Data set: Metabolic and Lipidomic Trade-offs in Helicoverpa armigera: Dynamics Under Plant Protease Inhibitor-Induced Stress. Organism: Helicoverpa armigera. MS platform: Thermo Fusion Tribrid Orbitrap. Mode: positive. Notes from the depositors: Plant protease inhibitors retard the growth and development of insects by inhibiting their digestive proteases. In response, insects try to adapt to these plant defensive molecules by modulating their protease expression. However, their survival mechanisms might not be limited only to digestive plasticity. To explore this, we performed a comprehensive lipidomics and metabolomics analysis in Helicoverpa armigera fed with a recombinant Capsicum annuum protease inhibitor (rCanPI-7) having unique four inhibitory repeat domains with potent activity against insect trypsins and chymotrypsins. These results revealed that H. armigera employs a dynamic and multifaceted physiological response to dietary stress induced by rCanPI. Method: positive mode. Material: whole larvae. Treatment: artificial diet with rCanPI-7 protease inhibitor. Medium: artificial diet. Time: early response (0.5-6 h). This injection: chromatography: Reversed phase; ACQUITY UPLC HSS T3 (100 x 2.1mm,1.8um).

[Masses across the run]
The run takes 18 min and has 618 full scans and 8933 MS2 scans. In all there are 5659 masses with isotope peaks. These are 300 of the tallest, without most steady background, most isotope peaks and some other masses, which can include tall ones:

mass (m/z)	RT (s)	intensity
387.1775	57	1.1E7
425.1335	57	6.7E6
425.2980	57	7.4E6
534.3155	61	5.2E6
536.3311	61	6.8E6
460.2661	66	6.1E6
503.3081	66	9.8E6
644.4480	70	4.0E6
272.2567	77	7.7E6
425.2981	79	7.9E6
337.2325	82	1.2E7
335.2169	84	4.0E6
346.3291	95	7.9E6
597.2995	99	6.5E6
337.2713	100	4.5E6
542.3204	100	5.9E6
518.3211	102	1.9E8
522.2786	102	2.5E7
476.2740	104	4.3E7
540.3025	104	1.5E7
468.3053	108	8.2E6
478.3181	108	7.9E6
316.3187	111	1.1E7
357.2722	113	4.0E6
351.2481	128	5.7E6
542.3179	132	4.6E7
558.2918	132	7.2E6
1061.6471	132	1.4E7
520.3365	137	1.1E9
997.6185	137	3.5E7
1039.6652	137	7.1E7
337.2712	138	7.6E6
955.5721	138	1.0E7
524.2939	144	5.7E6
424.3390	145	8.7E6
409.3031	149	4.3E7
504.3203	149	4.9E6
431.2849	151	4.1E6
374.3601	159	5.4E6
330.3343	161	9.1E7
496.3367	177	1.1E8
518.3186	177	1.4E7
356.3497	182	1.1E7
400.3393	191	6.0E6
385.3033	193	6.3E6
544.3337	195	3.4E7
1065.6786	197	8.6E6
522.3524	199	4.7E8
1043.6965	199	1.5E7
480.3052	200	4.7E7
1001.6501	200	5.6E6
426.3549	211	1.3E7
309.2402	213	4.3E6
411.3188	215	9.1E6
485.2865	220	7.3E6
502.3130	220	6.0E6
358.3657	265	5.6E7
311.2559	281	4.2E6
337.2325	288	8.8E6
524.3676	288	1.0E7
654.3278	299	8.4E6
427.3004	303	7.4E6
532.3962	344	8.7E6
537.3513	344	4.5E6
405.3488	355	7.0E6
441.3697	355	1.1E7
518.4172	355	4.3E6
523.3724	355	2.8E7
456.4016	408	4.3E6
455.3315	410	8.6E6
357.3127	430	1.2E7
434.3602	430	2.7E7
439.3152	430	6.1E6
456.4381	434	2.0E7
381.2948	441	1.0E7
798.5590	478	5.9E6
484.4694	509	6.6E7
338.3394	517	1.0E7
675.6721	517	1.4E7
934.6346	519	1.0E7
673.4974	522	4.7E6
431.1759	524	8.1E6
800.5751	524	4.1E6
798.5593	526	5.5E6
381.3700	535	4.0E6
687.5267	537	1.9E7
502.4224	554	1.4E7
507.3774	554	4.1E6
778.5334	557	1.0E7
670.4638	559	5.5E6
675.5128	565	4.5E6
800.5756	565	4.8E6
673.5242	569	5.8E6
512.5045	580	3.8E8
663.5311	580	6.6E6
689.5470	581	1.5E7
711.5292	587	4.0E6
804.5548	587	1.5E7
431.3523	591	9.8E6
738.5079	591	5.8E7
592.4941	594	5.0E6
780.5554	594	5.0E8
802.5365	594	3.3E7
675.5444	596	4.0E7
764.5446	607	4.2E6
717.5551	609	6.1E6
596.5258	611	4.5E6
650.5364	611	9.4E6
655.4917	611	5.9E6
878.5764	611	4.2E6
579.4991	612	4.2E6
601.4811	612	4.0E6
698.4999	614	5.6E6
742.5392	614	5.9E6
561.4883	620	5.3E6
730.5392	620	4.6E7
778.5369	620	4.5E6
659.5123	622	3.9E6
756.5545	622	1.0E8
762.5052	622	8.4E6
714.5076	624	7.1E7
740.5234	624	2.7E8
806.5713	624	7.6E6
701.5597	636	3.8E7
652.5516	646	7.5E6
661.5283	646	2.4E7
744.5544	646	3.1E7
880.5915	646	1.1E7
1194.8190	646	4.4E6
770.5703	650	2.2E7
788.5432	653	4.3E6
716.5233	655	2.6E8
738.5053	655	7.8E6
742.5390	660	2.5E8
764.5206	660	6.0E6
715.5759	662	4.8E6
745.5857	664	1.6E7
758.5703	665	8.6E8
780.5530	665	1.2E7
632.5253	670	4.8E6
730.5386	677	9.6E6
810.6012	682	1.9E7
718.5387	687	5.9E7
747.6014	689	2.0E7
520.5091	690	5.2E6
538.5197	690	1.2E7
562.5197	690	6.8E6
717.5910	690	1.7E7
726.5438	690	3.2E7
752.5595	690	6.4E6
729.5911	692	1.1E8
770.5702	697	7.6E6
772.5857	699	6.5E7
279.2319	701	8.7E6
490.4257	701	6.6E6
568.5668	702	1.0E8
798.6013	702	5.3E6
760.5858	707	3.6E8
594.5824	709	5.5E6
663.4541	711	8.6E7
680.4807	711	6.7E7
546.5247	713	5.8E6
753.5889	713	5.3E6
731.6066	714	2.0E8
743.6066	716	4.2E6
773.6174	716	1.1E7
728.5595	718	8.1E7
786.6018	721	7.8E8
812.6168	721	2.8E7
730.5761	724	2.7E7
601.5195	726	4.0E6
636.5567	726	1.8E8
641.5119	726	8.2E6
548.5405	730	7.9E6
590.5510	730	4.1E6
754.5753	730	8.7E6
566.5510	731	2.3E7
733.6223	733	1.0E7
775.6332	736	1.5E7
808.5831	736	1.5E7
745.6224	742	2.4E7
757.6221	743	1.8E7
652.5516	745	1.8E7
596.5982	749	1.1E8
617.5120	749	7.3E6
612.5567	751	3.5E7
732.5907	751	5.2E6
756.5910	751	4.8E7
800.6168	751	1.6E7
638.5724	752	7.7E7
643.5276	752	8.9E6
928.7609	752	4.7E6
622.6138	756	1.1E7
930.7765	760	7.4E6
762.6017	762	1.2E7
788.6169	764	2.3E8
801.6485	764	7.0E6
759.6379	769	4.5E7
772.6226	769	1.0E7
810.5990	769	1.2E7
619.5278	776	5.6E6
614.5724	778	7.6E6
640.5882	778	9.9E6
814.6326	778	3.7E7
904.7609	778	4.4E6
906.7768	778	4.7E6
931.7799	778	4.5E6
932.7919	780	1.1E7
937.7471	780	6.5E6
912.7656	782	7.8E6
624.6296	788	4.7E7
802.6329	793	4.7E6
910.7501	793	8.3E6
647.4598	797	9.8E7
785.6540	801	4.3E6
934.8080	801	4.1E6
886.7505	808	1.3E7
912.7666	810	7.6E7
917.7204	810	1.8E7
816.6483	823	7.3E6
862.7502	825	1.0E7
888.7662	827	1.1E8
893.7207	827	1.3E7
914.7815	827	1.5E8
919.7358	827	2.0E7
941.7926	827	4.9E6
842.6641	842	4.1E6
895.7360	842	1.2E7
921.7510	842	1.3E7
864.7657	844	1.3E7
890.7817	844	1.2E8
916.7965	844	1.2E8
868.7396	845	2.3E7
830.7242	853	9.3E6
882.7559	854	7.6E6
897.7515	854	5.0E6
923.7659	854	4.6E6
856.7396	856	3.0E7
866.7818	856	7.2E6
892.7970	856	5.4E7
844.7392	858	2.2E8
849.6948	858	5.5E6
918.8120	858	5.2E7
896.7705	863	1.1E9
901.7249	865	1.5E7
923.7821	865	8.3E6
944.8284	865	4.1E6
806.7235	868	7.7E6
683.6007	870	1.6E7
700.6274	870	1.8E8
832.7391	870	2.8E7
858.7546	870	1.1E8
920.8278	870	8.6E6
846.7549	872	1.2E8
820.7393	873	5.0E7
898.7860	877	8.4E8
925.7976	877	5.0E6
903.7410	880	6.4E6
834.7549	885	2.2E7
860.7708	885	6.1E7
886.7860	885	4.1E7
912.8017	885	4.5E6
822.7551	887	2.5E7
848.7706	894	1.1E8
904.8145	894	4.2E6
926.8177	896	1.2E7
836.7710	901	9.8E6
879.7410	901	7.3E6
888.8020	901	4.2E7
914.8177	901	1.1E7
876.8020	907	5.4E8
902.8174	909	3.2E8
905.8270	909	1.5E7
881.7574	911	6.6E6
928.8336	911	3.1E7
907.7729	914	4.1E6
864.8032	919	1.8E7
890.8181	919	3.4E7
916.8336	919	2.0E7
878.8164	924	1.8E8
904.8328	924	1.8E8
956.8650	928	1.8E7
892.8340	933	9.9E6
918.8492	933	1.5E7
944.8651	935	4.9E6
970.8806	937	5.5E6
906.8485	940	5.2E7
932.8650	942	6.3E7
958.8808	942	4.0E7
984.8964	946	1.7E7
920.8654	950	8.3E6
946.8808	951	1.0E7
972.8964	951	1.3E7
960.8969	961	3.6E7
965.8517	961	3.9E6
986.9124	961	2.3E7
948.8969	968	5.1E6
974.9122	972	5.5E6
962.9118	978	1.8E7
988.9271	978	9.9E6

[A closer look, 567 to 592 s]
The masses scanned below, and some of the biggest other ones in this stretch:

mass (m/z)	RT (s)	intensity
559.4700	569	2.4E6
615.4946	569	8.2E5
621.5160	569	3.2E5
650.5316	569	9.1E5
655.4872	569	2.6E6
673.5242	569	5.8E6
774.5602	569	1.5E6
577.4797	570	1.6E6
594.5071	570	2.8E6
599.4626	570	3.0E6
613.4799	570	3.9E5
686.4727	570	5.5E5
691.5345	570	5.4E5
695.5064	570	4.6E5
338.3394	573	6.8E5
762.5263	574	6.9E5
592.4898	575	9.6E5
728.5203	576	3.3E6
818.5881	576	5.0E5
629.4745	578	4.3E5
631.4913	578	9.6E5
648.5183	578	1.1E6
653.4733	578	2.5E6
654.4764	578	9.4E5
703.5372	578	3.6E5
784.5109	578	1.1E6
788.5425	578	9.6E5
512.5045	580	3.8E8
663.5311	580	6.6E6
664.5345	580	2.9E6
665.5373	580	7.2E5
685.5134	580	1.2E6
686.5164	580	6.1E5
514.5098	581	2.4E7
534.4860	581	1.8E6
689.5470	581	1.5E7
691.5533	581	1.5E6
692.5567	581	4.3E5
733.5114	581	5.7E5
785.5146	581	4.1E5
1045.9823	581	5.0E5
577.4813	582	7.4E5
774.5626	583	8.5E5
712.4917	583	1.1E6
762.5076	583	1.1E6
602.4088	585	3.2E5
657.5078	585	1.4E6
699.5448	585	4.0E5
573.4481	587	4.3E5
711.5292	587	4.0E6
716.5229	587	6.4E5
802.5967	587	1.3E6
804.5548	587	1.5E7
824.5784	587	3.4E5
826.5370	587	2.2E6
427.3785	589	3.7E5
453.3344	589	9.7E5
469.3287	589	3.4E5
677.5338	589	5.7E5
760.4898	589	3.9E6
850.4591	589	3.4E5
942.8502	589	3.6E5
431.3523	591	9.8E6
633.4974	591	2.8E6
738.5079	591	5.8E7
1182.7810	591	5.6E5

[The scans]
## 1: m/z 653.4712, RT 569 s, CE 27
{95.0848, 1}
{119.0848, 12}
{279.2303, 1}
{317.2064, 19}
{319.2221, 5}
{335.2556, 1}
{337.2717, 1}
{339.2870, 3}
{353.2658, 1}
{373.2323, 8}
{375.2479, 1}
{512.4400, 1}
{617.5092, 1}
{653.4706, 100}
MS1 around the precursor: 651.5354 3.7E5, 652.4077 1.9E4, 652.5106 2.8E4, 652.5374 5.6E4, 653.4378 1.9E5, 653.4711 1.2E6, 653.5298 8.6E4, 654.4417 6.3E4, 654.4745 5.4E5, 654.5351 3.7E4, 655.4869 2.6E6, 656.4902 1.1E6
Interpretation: Ion formula probably C39H66NaO6+.
Fragment ions:
119.0848: C9H11+
317.2064: C18H30NaO3+
319.2221: C18H32NaO3+
653.4706: precursor

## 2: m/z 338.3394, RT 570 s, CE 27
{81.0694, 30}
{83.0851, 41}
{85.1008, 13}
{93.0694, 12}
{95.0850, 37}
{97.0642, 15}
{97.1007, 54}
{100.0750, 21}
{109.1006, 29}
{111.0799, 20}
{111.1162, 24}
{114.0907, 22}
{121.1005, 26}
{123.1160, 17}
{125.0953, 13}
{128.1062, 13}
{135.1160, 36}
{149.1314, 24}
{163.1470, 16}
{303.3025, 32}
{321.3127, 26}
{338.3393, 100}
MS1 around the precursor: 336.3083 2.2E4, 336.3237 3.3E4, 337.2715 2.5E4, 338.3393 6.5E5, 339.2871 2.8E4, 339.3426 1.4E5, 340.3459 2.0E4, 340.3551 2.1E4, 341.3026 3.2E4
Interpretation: Likely formula C22H43NO ([M+H]+, ion C22H44NO+).
Fragment ions:
81.0694: C6H9+
83.0851: C6H11+
85.1008: C6H13+
93.0694: C7H9+
95.0850: C7H11+
97.0642: C6H9O+
97.1007: C7H13+
100.0750: C5H10NO+
109.1006: C8H13+
111.0799: C7H11O+
111.1162: C8H15+
114.0907: C6H12NO+
121.1005: C9H13+
123.1160: C9H15+
125.0953: C8H13O+
128.1062: C7H14NO+
135.1160: C10H15+
149.1314: C11H17+
163.1470: C12H19+
303.3025: C22H39+
321.3127: C22H41O+
338.3393: precursor

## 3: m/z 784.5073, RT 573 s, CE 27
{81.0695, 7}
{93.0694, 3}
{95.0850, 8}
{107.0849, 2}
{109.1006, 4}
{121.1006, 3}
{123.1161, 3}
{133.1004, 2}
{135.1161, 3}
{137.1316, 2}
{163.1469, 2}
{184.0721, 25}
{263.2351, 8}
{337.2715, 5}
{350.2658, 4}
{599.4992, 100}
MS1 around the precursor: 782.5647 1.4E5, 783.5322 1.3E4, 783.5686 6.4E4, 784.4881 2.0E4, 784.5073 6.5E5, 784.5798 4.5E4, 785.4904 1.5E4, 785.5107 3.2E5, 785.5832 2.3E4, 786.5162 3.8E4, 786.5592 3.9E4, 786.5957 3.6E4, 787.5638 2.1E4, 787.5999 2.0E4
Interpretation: A weak lead: PS 36:4, C42H74NO10P, [M+H]+.
Fragment ions:
81.0695: C6H9+
95.0850: C7H11+
109.1006: C8H13+
184.0721: C5H15NO4P+
263.2351: C18H31O+
337.2715: C21H37O3+
350.2658: C21H36NO3+
599.4992: C39H67O4+

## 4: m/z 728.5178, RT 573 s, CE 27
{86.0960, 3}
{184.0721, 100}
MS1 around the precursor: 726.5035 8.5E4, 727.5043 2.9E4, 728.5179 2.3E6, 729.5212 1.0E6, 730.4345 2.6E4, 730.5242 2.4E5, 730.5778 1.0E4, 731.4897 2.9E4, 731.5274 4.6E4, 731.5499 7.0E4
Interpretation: Lipid PC 32:3 (C40H74NO8P, [M+H]+); chains and positions are not fixed.
Fragment ions:
184.0721: C5H15NO4P+

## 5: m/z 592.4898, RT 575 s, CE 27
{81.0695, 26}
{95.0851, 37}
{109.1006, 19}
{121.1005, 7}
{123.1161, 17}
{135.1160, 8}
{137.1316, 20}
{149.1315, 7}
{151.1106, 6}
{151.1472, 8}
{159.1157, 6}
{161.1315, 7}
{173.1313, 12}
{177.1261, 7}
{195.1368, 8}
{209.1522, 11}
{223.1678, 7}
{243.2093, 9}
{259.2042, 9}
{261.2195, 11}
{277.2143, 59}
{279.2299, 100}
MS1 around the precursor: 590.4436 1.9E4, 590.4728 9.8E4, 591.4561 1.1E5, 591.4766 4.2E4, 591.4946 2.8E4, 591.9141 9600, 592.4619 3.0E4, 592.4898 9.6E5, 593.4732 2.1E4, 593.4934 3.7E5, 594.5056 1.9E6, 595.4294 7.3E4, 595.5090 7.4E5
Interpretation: Likely formula C36H62O5 ([M+NH4]+, ion C36H66NO5+).
Fragment ions:
81.0695: C6H9+
95.0851: C7H11+
109.1006: C8H13+
121.1005: C9H13+
123.1161: C9H15+
135.1160: C10H15+
137.1316: C10H17+
149.1315: C11H17+
151.1106: C10H15O+
151.1472: C11H19+
159.1157: C12H15+
161.1315: C12H17+
173.1313: C13H17+
177.1261: C12H17O+
195.1368: C12H19O2+
209.1522: C13H21O2+
223.1678: C14H23O2+
243.2093: C18H27+
259.2042: C18H27O+
261.2195: C18H29O+
277.2143: C18H29O2+
279.2299: C18H31O2+

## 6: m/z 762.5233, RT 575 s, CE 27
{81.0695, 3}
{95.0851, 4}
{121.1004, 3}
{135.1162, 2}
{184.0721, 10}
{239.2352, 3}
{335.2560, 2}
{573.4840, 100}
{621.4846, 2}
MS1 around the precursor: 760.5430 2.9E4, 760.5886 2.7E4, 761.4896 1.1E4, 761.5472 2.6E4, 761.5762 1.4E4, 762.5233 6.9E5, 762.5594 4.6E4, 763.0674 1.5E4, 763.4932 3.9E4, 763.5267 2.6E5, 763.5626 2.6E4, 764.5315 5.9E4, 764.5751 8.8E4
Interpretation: Likely formula C40H73O10P ([M+NH4]+, ion C40H77NO10P+). This scan alone may not settle the call.
Fragment ions:
95.0851: C7H11+
184.0721: C5H15NO4P+
573.4840: C37H65O4+

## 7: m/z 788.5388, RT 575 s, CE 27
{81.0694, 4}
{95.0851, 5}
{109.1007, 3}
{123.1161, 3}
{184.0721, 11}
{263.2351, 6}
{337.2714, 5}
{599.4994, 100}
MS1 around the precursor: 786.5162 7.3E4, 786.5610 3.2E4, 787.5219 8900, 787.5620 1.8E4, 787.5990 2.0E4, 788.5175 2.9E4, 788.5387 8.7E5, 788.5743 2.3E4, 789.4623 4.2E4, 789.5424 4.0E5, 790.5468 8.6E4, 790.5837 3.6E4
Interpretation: Likely formula C42H75O10P ([M+NH4]+, ion C42H79NO10P+).
Fragment ions:
81.0694: C6H9+
95.0851: C7H11+
184.0721: C5H15NO4P+
263.2351: C18H31O+
337.2714: C21H37O3+
599.4994: C39H67O4+

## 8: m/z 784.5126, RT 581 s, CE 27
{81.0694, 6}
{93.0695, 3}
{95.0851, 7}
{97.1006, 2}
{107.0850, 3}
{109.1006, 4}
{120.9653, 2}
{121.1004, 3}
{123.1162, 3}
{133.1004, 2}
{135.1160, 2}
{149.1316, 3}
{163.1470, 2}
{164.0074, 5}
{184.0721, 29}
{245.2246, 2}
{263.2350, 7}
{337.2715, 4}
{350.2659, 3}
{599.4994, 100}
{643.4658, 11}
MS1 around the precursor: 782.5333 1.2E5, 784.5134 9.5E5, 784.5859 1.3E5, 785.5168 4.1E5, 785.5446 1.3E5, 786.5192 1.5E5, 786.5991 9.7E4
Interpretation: phosphatidylserine; PS 36:4; C42H74NO10P; [M+H]+.
Fragment ions:
81.0694: C6H9+
95.0851: C7H11+
263.2350: C18H31O+
337.2715: C21H37O3+
599.4994: C39H67O4+
643.4658: C36H68O7P+

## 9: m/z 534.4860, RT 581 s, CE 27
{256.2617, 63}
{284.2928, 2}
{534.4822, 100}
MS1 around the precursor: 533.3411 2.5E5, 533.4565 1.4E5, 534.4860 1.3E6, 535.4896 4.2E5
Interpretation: Composition C32H65NNaO3+; not identified further. Another ion of the same compound would help confirm this.
Fragment ions:
256.2617: C16H34NO+
534.4822: precursor

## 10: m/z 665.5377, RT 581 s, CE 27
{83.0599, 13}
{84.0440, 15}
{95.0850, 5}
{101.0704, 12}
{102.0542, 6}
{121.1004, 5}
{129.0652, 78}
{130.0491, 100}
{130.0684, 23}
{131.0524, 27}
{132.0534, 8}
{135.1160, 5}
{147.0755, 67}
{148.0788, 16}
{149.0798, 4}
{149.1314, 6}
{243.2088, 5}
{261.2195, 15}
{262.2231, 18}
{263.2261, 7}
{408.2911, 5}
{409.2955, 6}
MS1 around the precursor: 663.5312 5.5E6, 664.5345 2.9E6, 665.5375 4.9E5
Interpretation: Likely formula C39H70N2O6 ([M+H]+, ion C39H71N2O6+). The selected precursor is its M+2 isotope peak.

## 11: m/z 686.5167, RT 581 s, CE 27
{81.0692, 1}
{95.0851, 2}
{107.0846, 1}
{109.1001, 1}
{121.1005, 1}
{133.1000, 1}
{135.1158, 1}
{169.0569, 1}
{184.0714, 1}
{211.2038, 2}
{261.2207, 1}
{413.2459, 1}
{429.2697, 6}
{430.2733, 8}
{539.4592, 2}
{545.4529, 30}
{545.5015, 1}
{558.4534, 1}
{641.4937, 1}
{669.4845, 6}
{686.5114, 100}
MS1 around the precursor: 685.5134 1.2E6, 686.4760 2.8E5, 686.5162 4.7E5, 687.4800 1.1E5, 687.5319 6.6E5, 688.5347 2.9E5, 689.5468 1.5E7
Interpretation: Likely formula C39H70N2O6 ([M+Na]+, ion C39H70N2NaO6+). The selected precursor is its M+1 isotope peak.

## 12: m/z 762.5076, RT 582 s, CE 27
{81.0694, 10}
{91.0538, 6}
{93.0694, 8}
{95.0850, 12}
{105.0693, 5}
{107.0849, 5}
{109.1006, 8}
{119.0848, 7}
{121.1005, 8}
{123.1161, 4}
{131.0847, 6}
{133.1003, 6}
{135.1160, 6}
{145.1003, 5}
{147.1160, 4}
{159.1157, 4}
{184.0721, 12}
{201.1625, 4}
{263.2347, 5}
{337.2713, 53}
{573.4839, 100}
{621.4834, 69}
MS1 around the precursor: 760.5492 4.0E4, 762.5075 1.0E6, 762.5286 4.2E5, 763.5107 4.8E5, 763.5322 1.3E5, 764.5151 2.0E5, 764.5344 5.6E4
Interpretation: Composition C43H73NO8P+; not identified further. Likely class: Glycerophospholipids.
Fragment ions:
81.0694: C6H9+
91.0538: C7H7+
93.0694: C7H9+
95.0850: C7H11+
105.0693: C8H9+
107.0849: C8H11+
109.1006: C8H13+
119.0848: C9H11+
121.1005: C9H13+
123.1161: C9H15+
131.0847: C10H11+
133.1003: C10H13+
135.1160: C10H15+
145.1003: C11H13+
147.1160: C11H15+
184.0721: C5H15NO4P+
201.1625: C15H21+
263.2347: C18H31O+
337.2713: C21H37O3+
573.4839: C37H65O4+
621.4834: C41H65O4+

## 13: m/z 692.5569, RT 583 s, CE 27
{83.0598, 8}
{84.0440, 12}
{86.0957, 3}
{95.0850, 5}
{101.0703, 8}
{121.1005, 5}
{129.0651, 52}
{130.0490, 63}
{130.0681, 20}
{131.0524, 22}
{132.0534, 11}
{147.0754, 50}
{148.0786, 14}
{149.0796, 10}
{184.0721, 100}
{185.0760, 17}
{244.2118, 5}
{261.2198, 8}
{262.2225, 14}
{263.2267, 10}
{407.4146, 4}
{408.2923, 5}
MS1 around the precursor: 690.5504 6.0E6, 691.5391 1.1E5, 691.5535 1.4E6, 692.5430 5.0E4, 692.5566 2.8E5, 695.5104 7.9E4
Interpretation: [M+H]+ of PC O-30:0, C38H78NO7P (rule-based lipid annotation).
Fragment ions:
84.0440: C4H6NO+
95.0850: C7H11+
121.1005: C9H13+
130.0490: C5H8NO3+
184.0721: C5H15NO4P+
261.2198: C18H29O+

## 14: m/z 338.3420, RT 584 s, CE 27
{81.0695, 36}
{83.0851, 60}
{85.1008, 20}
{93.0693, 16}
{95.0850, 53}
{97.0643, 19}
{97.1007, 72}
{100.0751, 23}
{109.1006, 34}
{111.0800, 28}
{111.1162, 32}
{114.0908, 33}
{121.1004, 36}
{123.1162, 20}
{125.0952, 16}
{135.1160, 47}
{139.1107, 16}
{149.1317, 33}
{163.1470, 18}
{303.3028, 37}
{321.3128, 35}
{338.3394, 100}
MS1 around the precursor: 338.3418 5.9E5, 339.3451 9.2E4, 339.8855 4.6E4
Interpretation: Likely formula C22H43NO ([M+H]+, ion C22H44NO+).
Fragment ions:
81.0695: C6H9+
83.0851: C6H11+
85.1008: C6H13+
93.0693: C7H9+
95.0850: C7H11+
97.0643: C6H9O+
97.1007: C7H13+
100.0751: C5H10NO+
109.1006: C8H13+
111.0800: C7H11O+
111.1162: C8H15+
114.0908: C6H12NO+
121.1004: C9H13+
123.1162: C9H15+
125.0952: C8H13O+
135.1160: C10H15+
139.1107: C9H15O+
149.1317: C11H17+
163.1470: C12H19+
303.3028: C22H39+
321.3128: C22H41O+
338.3394: precursor

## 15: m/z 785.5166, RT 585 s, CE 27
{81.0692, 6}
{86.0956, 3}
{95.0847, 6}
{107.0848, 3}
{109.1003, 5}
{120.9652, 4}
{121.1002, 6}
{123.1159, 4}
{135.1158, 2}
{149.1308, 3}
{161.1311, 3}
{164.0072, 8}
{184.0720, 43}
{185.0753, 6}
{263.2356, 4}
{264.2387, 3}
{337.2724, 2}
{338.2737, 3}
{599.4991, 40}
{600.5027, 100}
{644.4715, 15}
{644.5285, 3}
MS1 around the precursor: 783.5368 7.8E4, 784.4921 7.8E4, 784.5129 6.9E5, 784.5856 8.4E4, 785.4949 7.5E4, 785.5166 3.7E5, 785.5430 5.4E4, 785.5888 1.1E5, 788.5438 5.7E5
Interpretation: Likely the lipid PS 36:4 (C42H74NO10P, [M+H]+). The selected precursor is its M+1 isotope peak.

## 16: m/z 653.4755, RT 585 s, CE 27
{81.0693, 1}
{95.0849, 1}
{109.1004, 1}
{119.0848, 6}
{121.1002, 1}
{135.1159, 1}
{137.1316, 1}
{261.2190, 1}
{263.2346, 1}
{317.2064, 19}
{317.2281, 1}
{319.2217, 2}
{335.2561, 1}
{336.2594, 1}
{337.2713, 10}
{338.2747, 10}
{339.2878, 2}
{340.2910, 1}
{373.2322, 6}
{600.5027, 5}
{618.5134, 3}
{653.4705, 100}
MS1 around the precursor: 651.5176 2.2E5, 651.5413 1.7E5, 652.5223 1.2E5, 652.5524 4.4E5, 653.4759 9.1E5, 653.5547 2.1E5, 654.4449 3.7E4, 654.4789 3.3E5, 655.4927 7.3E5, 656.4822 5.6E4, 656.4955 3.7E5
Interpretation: Ion formula probably C39H66NaO6+.
Fragment ions:
81.0693: C6H9+
95.0849: C7H11+
109.1004: C8H13+
119.0848: C9H11+
135.1159: C10H15+
317.2064: C18H30NaO3+
319.2217: C18H32NaO3+
653.4705: precursor

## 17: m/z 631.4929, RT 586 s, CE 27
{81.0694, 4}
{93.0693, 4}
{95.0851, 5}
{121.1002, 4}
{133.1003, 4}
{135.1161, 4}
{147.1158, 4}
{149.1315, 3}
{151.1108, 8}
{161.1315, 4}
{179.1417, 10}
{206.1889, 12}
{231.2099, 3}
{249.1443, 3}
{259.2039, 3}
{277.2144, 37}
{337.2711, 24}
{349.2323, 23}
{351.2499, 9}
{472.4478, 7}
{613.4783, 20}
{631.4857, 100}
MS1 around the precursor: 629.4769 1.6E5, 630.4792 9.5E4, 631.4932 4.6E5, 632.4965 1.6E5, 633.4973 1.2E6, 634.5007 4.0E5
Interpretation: This mass peaks at the same time as that of scan 1, and the two masses fit one molecule, C39H66O6, as [M+Na]+ there and [M+H]+ here. That would make the ion C39H67O6+.
Fragment ions:
81.0694: C6H9+
93.0693: C7H9+
95.0851: C7H11+
121.1002: C9H13+
133.1003: C10H13+
135.1161: C10H15+
147.1158: C11H15+
149.1315: C11H17+
151.1108: C10H15O+
161.1315: C12H17+
179.1417: C12H19O+
231.2099: C17H27+
259.2039: C18H27O+
277.2144: C18H29O2+
337.2711: C21H37O3+
351.2499: C21H35O4+
613.4783: C39H65O5+
631.4857: precursor

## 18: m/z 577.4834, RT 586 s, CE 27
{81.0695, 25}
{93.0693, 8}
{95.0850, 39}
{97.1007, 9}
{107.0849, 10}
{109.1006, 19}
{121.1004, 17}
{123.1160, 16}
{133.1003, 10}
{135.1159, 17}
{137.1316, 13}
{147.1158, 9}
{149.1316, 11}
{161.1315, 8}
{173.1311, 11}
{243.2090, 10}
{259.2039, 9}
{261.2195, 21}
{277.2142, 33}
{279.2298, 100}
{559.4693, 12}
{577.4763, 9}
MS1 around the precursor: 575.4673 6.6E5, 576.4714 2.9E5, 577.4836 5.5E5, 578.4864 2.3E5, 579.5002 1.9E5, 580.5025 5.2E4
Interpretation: Ion formula probably C36H65O5+.
Fragment ions:
81.0695: C6H9+
93.0693: C7H9+
95.0850: C7H11+
97.1007: C7H13+
107.0849: C8H11+
109.1006: C8H13+
121.1004: C9H13+
123.1160: C9H15+
133.1003: C10H13+
135.1159: C10H15+
137.1316: C10H17+
147.1158: C11H15+
149.1316: C11H17+
161.1315: C12H17+
173.1311: C13H17+
243.2090: C18H27+
259.2039: C18H27O+
261.2195: C18H29O+
277.2142: C18H29O2+
279.2298: C18H31O2+
559.4693: C36H63O4+
577.4763: precursor

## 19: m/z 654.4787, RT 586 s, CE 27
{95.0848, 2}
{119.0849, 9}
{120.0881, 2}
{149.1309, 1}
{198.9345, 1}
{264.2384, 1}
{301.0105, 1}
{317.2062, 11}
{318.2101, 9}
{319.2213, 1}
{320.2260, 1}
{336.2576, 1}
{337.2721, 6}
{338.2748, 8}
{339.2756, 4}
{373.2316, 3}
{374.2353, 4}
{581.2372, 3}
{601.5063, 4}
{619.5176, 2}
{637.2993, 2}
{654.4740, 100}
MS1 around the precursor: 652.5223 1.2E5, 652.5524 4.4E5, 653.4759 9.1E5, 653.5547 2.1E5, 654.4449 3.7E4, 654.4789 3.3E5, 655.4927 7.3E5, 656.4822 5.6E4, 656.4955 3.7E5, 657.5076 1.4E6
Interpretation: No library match. Formula: undetermined. Fragments with one fitting formula: 119.0849 C9H11+, 95.0848 C7H11+.

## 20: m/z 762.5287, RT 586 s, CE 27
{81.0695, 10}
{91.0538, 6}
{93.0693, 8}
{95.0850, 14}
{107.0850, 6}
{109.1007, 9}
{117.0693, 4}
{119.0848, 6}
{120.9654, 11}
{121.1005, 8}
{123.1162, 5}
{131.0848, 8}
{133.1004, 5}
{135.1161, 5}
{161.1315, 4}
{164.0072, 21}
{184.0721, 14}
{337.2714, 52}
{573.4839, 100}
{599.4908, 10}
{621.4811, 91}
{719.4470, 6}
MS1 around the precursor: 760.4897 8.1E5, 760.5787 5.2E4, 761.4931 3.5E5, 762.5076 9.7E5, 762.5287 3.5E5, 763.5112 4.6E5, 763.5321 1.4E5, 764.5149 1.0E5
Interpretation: Likely formula C40H73O10P ([M+NH4]+, ion C40H77NO10P+). Likely class: Glycerophospholipids.
Fragment ions:
81.0695: C6H9+
91.0538: C7H7+
93.0693: C7H9+
95.0850: C7H11+
107.0850: C8H11+
109.1007: C8H13+
117.0693: C9H9+
119.0848: C9H11+
121.1005: C9H13+
123.1162: C9H15+
131.0848: C10H11+
133.1004: C10H13+
135.1161: C10H15+
161.1315: C12H17+
184.0721: C5H15NO4P+
337.2714: C21H37O3+
573.4839: C37H65O4+
621.4811: C34H70O7P+

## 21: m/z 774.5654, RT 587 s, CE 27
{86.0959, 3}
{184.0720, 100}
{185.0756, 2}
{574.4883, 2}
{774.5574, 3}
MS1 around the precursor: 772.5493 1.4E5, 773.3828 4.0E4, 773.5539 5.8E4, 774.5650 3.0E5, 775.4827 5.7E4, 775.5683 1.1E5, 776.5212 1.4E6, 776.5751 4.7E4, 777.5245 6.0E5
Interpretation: Likely formula C42H80NO9P ([M+H]+, ion C42H81NO9P+). Likely class: Glycerophospholipids.
Fragment ions:
184.0720: C5H15NO4P+
774.5574: precursor

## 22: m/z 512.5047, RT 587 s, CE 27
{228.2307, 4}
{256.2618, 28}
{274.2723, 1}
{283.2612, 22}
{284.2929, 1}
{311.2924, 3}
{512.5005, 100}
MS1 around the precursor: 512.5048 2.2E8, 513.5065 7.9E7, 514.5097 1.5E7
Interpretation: Appears at about the same time as scan 9, and together they fit one molecule, C32H65NO3, as [M+Na]+ there and [M+H]+ here. So this ion is probably C32H66NO3+.
Fragment ions:
228.2307: C14H30NO+
256.2618: C16H34NO+
283.2612: C18H35O2+
311.2924: C20H39O2+
512.5005: precursor

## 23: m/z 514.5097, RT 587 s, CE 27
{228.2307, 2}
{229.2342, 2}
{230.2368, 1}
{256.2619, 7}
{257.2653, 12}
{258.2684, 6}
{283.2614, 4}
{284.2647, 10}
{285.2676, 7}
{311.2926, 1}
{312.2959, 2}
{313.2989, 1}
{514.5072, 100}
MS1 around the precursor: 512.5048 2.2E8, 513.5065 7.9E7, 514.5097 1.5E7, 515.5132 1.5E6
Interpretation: Ion formula probably C32H66NO3+. The selected precursor is its M+2 isotope peak.

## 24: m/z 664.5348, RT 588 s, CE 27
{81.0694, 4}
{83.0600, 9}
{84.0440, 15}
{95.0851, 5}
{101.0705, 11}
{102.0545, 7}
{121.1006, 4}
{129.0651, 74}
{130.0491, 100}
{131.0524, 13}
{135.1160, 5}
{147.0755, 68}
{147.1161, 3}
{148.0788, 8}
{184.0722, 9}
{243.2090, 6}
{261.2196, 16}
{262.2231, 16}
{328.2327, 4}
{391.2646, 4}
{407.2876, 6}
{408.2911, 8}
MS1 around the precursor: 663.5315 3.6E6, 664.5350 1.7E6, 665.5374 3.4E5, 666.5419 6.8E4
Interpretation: Likely formula C39H70N2O6 ([M+H]+, ion C39H71N2O6+). Likely class: Carboxylic acids and derivatives. The selected precursor is its M+1 isotope peak.

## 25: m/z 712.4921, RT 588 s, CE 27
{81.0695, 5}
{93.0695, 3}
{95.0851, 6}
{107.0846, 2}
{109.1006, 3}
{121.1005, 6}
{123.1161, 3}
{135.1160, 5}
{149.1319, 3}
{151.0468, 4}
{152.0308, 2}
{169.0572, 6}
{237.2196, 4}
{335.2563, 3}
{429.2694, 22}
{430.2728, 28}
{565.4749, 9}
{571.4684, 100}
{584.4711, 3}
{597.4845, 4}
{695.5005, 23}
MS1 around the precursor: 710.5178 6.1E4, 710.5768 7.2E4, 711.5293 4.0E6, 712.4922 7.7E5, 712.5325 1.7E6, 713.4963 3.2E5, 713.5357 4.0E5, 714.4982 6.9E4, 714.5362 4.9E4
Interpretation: Likely formula C39H70NO8P ([M+H]+, ion C39H71NO8P+).
Fragment ions:
81.0695: C6H9+
95.0851: C7H11+
121.1005: C9H13+
135.1160: C10H15+
430.2728: C22H41NO5P+
571.4684: C37H63O4+

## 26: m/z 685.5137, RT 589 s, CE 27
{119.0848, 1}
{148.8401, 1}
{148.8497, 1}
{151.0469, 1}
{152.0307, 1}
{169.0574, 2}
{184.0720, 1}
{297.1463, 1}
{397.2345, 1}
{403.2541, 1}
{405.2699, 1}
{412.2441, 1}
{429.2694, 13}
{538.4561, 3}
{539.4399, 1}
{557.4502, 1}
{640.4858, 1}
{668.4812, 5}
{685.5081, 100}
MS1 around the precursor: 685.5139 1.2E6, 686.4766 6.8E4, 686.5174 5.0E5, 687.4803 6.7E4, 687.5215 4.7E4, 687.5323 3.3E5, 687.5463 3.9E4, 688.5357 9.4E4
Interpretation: Likely formula C39H70N2O6 ([M+Na]+, ion C39H70N2NaO6+).
Possible structures for C39H70N2O6 [M+Na]+ (probability):
CCCCCC=CCC=CC(CCCCCCC(=O)NC(CCC(N)=O)C(=O)O)OC(=O)CCCCCCCCCCCCCCC (in silico) 0.11
none of these 0.89
Fragment ions:
119.0848: C9H11+
151.0469: C5H8N2NaO2+
152.0307: C5H7NNaO3+
169.0574: C5H10N2NaO3+
397.2345: C23H34NaO4+
412.2441: C23H35NNaO4+
429.2694: C23H38N2NaO4+
640.4858: C38H67NNaO5+
668.4812: C39H67NNaO6+
685.5081: precursor

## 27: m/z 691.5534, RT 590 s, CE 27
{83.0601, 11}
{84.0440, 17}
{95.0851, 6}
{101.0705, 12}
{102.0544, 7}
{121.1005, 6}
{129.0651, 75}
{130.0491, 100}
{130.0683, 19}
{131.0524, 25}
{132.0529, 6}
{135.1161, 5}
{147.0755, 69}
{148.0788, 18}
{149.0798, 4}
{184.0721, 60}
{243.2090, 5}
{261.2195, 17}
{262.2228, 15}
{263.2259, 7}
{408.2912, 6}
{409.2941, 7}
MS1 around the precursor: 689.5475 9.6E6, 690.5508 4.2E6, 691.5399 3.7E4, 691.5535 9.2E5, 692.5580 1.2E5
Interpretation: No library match. Formula: undetermined. Fragments with one fitting formula: 135.1161 C10H15+, 130.0491 C5H8NO3+, 121.1005 C9H13+, 102.0544 C4H8NO2+, 101.0705 C4H9N2O+, 95.0851 C7H11+, 84.0440 C4H6NO+, 83.0601 C4H7N2+.

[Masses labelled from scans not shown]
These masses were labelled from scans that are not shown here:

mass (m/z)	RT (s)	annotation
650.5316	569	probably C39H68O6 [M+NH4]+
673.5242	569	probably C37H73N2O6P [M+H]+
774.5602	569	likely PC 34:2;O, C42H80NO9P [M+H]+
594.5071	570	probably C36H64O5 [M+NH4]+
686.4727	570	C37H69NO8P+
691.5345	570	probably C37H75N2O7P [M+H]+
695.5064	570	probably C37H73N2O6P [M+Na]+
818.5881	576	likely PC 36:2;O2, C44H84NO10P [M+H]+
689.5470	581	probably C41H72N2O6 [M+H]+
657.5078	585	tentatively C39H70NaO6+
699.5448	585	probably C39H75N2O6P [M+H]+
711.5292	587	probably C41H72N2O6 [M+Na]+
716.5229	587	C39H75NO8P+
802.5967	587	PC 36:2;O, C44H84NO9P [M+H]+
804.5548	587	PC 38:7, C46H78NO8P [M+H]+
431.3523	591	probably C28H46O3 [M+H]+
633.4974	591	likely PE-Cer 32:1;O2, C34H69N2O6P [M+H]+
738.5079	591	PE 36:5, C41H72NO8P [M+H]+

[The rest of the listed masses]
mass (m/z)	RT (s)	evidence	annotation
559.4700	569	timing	probably [M+H-H2O]+ of the molecule that gives 594.5071 (C36H64O5)
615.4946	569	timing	probably [M+H-H2O]+ of the molecule that gives 650.5316 (C39H68O6)
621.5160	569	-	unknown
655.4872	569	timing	probably [M+Na]+ of the molecule that gives 650.5316 (C39H68O6)
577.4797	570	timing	probably [M+H]+ of the molecule that gives 594.5071 (C36H64O5)
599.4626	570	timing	probably [M+Na]+ of the molecule that gives 594.5071 (C36H64O5)
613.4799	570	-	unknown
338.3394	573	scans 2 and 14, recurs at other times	probably C22H43NO [M+H]+ (perhaps background, or a peak's tail)
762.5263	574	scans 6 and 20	probably C40H73O10P [M+NH4]+
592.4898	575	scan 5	probably C36H62O5 [M+NH4]+
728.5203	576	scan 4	PC 32:3, C40H74NO8P [M+H]+
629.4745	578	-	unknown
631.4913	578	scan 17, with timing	probably [M+H]+ of the molecule that gives 653.4733 (tentatively C39H66O6)
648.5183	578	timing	probably [M+NH4]+ of the molecule that gives 653.4733 (tentatively C39H66O6)
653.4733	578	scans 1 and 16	tentatively C39H66NaO6+, which with 631.4913 and 648.5183 fits [M+Na]+ of C39H66O6
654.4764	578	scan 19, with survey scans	probably an isotope peak of 653.4733
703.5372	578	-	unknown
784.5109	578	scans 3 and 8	PS 36:4, C42H74NO10P [M+H]+
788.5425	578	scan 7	probably C42H75O10P [M+NH4]+
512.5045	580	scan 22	C32H66NO3+, which with 534.4860 and 1045.9823 fits [M+H]+ of C32H65NO3
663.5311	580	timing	probably [M+H]+ of the molecule that gives 685.5134 (C39H70N2O6)
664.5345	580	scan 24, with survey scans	probably an isotope peak of 663.5311
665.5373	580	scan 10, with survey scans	probably an isotope peak of 663.5311
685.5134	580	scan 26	probably C39H70N2O6 [M+Na]+
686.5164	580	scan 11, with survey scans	probably an isotope peak of 685.5134
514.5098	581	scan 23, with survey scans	probably an isotope peak of 512.5045
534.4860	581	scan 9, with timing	probably [M+Na]+ of the molecule that gives 512.5045 (C32H65NO3)
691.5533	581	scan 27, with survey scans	probably an isotope peak of 689.5470
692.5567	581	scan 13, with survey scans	probably an isotope peak of 689.5470, and not the ion that its scan alone suggests
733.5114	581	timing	probably [M+2Na-H]+ of the molecule that gives 689.5470 (C41H72N2O6)
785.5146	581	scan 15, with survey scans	probably an isotope peak of 784.5109
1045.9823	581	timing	probably [2M+Na]+ of the molecule that gives 512.5045 (C32H65NO3)
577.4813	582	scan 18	tentatively C36H65O5+
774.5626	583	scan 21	probably C42H80NO9P [M+H]+
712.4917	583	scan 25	probably C39H70NO8P [M+H]+
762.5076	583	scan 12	C43H73NO8P+
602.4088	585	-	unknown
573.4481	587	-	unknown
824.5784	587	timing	probably [M+Na]+ of the molecule that gives 802.5967 (PC 36:2;O)
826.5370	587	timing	probably [M+Na]+ of the molecule that gives 804.5548 (PC 38:7)
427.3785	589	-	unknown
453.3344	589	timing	probably [M+Na]+ of the molecule that gives 431.3523 (C28H46O3)
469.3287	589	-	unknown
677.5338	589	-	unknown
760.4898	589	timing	probably [M+Na]+ of the molecule that gives 738.5079 (PE 36:5)
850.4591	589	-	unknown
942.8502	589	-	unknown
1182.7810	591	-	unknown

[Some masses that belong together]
- At 569 s, 3 masses probably come from one molecule, C39H68O6: 650.5316 [M+NH4]+, 655.4872 [M+Na]+ and 615.4946 [M+H-H2O]+.
- At 570 s, 4 masses probably come from one molecule, C36H64O5: 594.5071 [M+NH4]+, 577.4797 [M+H]+, 599.4626 [M+Na]+ and 559.4700 [M+H-H2O]+.
- At 578 s, 3 masses probably come from one molecule, C39H66O6: 653.4733 [M+Na]+, 631.4913 [M+H]+ and 648.5183 [M+NH4]+.
- At 580 s, 2 masses probably come from one molecule, C39H70N2O6: 685.5134 [M+Na]+ and 663.5311 [M+H]+.
- At 580 s, 3 masses probably come from one molecule, C32H65NO3: 512.5045 [M+H]+, 534.4860 [M+Na]+ and 1045.9823 [2M+Na]+.
- At 581 s, 2 masses probably come from one molecule, C41H72N2O6: 689.5470 [M+H]+ and 733.5114 [M+2Na-H]+.
- At 587 s, 2 masses probably come from one molecule, PC 38:7 (C46H78NO8P): 804.5548 [M+H]+ and 826.5370 [M+Na]+.
- At 587 s, 2 masses probably come from one molecule, PC 36:2;O (C44H84NO9P): 802.5967 [M+H]+ and 824.5784 [M+Na]+.
- At 591 s, 2 masses probably come from one molecule, PE 36:5 (C41H72NO8P): 738.5079 [M+H]+ and 760.4898 [M+Na]+.
- At 591 s, 2 masses probably come from one molecule, C28H46O3: 431.3523 [M+H]+ and 453.3344 [M+Na]+.